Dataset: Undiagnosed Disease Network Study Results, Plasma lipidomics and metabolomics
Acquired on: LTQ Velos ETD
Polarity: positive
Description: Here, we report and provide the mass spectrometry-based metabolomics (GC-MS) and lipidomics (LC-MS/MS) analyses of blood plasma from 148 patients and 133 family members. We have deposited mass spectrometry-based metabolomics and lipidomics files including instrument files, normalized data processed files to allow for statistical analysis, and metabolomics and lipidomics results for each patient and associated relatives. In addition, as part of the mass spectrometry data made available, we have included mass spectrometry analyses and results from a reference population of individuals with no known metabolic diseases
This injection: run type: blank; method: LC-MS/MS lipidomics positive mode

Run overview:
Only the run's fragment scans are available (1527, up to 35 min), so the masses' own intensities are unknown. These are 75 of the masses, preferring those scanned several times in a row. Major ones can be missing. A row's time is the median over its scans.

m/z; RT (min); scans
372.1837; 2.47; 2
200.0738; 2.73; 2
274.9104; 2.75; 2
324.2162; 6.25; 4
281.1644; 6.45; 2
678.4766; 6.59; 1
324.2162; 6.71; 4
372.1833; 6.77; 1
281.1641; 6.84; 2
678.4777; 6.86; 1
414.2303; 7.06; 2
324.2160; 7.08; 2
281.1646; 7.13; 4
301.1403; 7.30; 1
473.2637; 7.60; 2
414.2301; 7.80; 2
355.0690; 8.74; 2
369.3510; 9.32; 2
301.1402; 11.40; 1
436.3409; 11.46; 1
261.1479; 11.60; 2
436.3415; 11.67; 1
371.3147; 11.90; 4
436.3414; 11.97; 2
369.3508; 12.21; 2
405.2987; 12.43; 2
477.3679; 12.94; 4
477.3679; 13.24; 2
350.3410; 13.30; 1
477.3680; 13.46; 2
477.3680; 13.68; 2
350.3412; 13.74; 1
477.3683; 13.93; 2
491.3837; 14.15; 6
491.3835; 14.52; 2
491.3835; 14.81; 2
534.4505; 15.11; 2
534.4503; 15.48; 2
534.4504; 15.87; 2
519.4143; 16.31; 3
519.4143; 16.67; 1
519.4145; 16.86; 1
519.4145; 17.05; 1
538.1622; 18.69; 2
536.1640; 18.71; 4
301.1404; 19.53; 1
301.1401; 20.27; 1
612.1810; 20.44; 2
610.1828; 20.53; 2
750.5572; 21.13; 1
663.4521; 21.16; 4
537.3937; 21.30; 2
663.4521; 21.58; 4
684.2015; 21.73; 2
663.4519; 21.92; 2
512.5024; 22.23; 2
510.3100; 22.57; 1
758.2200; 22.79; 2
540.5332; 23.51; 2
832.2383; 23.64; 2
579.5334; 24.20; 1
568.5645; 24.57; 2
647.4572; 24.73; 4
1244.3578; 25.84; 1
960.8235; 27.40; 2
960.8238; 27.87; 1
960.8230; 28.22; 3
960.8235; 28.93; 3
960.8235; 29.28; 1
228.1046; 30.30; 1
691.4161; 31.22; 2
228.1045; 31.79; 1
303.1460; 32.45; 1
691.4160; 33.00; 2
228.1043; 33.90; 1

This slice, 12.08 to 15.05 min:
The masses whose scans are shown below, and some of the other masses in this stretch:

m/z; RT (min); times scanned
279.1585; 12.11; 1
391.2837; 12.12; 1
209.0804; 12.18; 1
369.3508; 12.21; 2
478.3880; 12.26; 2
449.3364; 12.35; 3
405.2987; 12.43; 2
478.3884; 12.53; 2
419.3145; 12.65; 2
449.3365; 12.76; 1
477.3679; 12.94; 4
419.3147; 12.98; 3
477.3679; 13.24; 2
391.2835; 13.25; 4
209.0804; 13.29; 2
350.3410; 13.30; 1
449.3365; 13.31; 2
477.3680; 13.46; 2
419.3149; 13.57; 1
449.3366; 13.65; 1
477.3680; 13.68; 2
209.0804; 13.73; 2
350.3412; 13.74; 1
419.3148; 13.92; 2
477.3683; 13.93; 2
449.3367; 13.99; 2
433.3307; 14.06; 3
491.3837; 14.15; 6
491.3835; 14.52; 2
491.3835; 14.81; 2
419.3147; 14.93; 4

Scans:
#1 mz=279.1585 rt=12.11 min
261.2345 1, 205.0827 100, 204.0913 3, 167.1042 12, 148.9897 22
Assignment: Ion formula C16H23O4+; adduct and structure open. This scan alone may not settle the call. Some main peaks are unassigned, so the spectrum may be mixed.

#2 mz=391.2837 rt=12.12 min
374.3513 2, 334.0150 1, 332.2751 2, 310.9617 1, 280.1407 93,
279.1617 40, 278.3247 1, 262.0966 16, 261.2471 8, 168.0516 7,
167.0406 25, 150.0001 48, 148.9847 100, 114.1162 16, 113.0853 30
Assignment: Ion formula C24H39O4+; adduct and structure open. This scan alone may not settle the call. Some main peaks are unassigned, so the spectrum may be mixed.

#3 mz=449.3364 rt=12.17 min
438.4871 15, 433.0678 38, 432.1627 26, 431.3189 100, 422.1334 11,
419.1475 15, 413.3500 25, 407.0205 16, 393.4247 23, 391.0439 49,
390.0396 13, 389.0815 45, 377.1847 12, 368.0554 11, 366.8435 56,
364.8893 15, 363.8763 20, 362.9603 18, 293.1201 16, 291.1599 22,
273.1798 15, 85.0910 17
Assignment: Tentative composition C26H45N2O4+. Some main peaks are unassigned, so the spectrum may be mixed.

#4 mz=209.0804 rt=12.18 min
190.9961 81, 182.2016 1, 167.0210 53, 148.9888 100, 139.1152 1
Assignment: Ion formula C11H13O4+; adduct and structure open. This scan alone may not settle the call. Some main peaks are unassigned, so the spectrum may be mixed.

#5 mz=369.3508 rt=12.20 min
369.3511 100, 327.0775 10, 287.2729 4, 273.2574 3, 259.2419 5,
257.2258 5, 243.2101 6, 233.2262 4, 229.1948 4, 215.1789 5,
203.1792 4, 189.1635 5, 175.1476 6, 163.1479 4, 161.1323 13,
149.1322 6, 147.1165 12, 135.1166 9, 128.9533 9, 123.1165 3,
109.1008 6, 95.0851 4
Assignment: Ion formula C27H45+; adduct and structure open. Likely class: Steroids and steroid derivatives.
Fragment ions: 369.3511: C27H45+ (precursor); 287.2729: C21H35+ (loss of C6H10); 273.2574: C20H33+ (loss of C7H12); 259.2419: C19H31+ (loss of C8H14); 257.2258: C19H29+ (loss of C8H16); 243.2101: C18H27+ (loss of C9H18); 233.2262: C17H29+ (loss of C10H16); 229.1948: C17H25+ (loss of C10H20); 215.1789: C16H23+ (loss of C11H22); 203.1792: C15H23+ (loss of C12H22); 189.1635: C14H21+ (loss of C13H24); 175.1476: C13H19+ (loss of C14H26); 163.1479: C12H19+; 161.1323: C12H17+; 149.1322: C11H17+; 147.1165: C11H15+; 135.1166: C10H15+; 123.1165: C9H15+; 109.1008: C8H13+; 95.0851: C7H11+

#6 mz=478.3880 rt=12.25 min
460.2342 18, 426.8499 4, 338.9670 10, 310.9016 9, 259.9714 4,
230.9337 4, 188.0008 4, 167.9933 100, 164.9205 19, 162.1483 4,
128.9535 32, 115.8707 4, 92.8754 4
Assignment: Tentative composition C29H52NO4+. This scan alone may not settle the call. Some main peaks are unassigned, so the spectrum may be mixed.

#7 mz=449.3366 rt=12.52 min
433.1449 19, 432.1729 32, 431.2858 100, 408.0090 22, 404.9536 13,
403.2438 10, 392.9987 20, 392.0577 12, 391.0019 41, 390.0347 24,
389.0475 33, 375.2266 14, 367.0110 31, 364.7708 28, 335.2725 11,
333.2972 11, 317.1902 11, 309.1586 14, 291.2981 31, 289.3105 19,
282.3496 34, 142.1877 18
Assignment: Tentative composition C26H45N2O4+. This scan alone may not settle the call. Some main peaks are unassigned, so the spectrum may be mixed.

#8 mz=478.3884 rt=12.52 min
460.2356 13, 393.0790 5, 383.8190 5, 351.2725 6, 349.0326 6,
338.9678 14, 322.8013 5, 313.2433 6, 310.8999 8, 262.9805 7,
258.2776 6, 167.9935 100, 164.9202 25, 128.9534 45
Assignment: Tentative composition C29H52NO4+. This scan alone may not settle the call. Some main peaks are unassigned, so the spectrum may be mixed.

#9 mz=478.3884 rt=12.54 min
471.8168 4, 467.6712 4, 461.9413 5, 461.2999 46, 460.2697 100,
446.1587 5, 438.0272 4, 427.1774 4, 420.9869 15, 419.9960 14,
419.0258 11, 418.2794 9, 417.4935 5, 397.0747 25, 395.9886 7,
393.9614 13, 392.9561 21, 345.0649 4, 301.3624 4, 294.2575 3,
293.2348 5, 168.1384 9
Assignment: Tentative composition C29H52NO4+. This scan alone may not settle the call. Some main peaks are unassigned, so the spectrum may be mixed.

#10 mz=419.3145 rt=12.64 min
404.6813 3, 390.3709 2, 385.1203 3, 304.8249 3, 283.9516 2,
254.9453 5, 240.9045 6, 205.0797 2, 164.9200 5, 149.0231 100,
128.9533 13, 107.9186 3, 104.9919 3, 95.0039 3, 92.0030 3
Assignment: Tentative composition C26H43O4+. Likely class: Benzene and substituted derivatives.
Fragment ions: 149.0231: C8H5O3+

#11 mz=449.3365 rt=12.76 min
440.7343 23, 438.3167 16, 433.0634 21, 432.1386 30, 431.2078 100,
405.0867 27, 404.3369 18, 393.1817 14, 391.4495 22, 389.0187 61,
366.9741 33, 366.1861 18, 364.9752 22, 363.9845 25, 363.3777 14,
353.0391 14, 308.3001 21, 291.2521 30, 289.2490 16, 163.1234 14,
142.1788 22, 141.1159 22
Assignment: Tentative composition C26H45N2O4+. This scan alone may not settle the call. Some main peaks are unassigned, so the spectrum may be mixed.

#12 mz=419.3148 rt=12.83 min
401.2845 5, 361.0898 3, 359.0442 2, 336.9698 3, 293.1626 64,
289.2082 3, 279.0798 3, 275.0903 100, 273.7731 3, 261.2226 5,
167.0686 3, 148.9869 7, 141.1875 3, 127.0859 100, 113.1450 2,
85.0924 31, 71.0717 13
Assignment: Ion formula C26H43O4+; adduct and structure open. This scan alone may not settle the call. Some main peaks are unassigned, so the spectrum may be mixed.

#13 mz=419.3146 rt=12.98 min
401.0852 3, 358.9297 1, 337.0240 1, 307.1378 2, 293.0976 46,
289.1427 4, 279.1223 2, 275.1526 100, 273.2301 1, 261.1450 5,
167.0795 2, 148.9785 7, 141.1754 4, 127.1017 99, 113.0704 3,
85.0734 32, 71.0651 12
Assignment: Tentative composition C26H43O4+. This scan alone may not settle the call. Some main peaks are unassigned, so the spectrum may be mixed.

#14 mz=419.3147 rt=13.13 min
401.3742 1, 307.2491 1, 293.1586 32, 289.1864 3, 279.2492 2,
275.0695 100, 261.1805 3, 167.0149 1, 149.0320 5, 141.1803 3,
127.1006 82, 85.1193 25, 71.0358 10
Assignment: Ion formula C26H43O4+; adduct and structure open. This scan alone may not settle the call. Some main peaks are unassigned, so the spectrum may be mixed.

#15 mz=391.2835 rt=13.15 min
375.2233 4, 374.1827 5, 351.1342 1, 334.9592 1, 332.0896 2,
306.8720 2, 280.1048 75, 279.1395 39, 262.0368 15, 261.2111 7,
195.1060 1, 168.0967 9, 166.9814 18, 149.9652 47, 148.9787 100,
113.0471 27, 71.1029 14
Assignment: Tentative composition C24H39O4+. This scan alone may not settle the call. Some main peaks are unassigned, so the spectrum may be mixed.

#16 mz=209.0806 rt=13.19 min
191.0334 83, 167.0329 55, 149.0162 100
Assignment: Tentative composition C11H13O4+. This scan alone may not settle the call. Some main peaks are unassigned, so the spectrum may be mixed.

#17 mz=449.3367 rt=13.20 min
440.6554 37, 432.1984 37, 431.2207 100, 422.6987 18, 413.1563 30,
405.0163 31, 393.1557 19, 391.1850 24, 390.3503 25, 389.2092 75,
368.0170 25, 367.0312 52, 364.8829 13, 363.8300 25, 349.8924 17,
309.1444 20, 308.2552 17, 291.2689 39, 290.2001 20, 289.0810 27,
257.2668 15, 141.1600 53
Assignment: Tentative composition C26H45N2O4+. This scan alone may not settle the call. Some main peaks are unassigned, so the spectrum may be mixed.

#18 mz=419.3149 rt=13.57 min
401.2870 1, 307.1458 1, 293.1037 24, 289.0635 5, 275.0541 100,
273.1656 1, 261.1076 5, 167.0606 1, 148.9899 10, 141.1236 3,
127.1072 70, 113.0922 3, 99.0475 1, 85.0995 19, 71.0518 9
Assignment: Ion formula C26H43O4+; adduct and structure open. This scan alone may not settle the call. Some main peaks are unassigned, so the spectrum may be mixed.

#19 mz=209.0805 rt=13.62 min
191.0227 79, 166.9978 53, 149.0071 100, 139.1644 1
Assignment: Tentative composition C11H13O4+. This scan alone may not settle the call. Some main peaks are unassigned, so the spectrum may be mixed.

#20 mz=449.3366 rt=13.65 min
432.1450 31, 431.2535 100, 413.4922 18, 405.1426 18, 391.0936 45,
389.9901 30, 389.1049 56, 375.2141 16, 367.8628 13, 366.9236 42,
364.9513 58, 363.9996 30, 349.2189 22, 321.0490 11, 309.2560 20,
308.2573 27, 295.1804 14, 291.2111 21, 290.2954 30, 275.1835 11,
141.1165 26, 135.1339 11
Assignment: Tentative composition C26H45N2O4+. This scan alone may not settle the call. Some main peaks are unassigned, so the spectrum may be mixed.

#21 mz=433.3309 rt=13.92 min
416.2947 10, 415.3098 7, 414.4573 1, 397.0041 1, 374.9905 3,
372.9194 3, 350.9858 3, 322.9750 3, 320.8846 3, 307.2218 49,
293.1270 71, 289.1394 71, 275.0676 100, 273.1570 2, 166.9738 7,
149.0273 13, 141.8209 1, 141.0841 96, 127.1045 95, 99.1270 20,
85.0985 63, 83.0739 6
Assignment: Tentative composition C27H45O4+. This scan alone may not settle the call. Some main peaks are unassigned, so the spectrum may be mixed.

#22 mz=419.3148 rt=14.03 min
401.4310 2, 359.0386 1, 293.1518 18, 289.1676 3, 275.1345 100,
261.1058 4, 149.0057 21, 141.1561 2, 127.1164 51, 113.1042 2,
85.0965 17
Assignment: Ion formula C26H43O4+; adduct and structure open. This scan alone may not settle the call. Some main peaks are unassigned, so the spectrum may be mixed.

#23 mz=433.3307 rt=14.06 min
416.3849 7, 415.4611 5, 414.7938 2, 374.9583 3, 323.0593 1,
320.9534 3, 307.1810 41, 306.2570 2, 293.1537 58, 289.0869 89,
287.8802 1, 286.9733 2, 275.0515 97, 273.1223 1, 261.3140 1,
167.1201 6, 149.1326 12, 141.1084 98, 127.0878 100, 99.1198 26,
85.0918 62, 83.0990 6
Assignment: Tentative composition C27H45O4+. This scan alone may not settle the call. Some main peaks are unassigned, so the spectrum may be mixed.

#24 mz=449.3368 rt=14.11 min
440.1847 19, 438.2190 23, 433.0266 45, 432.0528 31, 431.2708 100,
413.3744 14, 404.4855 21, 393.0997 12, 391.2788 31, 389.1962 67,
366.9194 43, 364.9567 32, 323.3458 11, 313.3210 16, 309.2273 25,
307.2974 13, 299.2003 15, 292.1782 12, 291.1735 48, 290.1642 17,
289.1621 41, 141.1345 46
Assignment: Tentative composition C26H45N2O4+. This scan alone may not settle the call. Some main peaks are unassigned, so the spectrum may be mixed.

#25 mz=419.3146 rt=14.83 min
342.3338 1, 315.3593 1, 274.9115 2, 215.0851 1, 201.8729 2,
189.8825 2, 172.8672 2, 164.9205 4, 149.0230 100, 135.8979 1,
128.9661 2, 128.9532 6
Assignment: Ion formula C26H43O4+; adduct and structure open. Likely class: Benzene and substituted derivatives.
Ranked candidates for C26H42O4 [M+H]+: Diisononyl phthalate, CC(C)CCCCCCOC(=O)c1ccccc1C(=O)OCCCCCCC(C)C (11%); Octyl decyl phthalate, CCCCCCCCCCOC(=O)c1ccccc1C(=O)OCCCCCCCC (4%); Dinonyl phthalate, CCCCCCCCCOC(=O)c1ccccc1C(=O)OCCCCCCCCC (3%); not listed (82%)
Fragment ions: 149.0230: C8H5O3+

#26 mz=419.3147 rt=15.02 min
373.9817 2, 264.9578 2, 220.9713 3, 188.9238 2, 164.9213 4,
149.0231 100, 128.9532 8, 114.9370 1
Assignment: Ion formula C26H43O4+; adduct and structure open. Likely class: Benzene and substituted derivatives.
Ranked candidates for C26H42O4 [M+H]+: Diisononyl phthalate, CC(C)CCCCCCOC(=O)c1ccccc1C(=O)OCCCCCCC(C)C (15%); Octyl decyl phthalate, CCCCCCCCCCOC(=O)c1ccccc1C(=O)OCCCCCCCC (4%); Di(2-nonyl) phthalate, CCCCCCCC(C)OC(=O)c1ccccc1C(=O)OC(C)CCCCCCC (3%); not listed (78%)
Fragment ions: 149.0231: C8H5O3+

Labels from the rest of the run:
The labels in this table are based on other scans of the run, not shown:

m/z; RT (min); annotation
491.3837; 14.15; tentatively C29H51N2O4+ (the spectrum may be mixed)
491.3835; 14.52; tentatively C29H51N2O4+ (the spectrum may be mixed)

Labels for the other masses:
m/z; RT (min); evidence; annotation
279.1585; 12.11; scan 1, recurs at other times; probably C16H23O4+ (the spectrum may be mixed) (perhaps background, or a peak's tail)
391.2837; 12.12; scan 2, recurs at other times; probably C24H39O4+ (the spectrum may be mixed) (perhaps background, or a peak's tail)
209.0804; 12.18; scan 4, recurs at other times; probably C11H13O4+ (the spectrum may be mixed) (perhaps background, or a peak's tail)
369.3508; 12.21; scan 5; C27H45+
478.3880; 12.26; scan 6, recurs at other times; tentatively C29H52NO4+ (the spectrum may be mixed) (perhaps background, or a peak's tail)
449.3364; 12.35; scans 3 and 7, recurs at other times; tentatively C26H45N2O4+ (the spectrum may be mixed) (perhaps background, or a peak's tail)
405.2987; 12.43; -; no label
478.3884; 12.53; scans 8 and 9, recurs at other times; tentatively C29H52NO4+ (the spectrum may be mixed) (perhaps background, or a peak's tail)
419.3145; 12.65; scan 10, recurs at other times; tentatively C26H43O4+ (perhaps background, or a peak's tail)
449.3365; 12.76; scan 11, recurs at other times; tentatively C26H45N2O4+ (the spectrum may be mixed) (perhaps background, or a peak's tail)
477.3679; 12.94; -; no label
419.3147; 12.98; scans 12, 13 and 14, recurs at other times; probably C26H43O4+ (the spectrum may be mixed) (perhaps background, or a peak's tail)
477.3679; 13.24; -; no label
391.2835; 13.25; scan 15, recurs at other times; tentatively C24H39O4+ (the spectrum may be mixed) (perhaps background, or a peak's tail)
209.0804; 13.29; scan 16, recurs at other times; tentatively C11H13O4+ (the spectrum may be mixed) (perhaps background, or a peak's tail)
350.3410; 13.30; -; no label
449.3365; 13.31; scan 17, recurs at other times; tentatively C26H45N2O4+ (the spectrum may be mixed) (perhaps background, or a peak's tail)
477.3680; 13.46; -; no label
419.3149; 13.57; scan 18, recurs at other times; probably C26H43O4+ (the spectrum may be mixed) (perhaps background, or a peak's tail)
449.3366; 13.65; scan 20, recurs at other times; tentatively C26H45N2O4+ (the spectrum may be mixed) (perhaps background, or a peak's tail)
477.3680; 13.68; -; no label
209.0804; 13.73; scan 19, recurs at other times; tentatively C11H13O4+ (the spectrum may be mixed) (perhaps background, or a peak's tail)
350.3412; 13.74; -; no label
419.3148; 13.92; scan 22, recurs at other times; probably C26H43O4+ (the spectrum may be mixed) (perhaps background, or a peak's tail)
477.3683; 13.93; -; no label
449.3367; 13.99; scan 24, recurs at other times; tentatively C26H45N2O4+ (the spectrum may be mixed) (perhaps background, or a peak's tail)
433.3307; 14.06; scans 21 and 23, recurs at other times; tentatively C27H45O4+ (the spectrum may be mixed) (perhaps background, or a peak's tail)
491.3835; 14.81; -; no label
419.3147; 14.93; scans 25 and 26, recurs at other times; C26H43O4+ (perhaps background, or a peak's tail)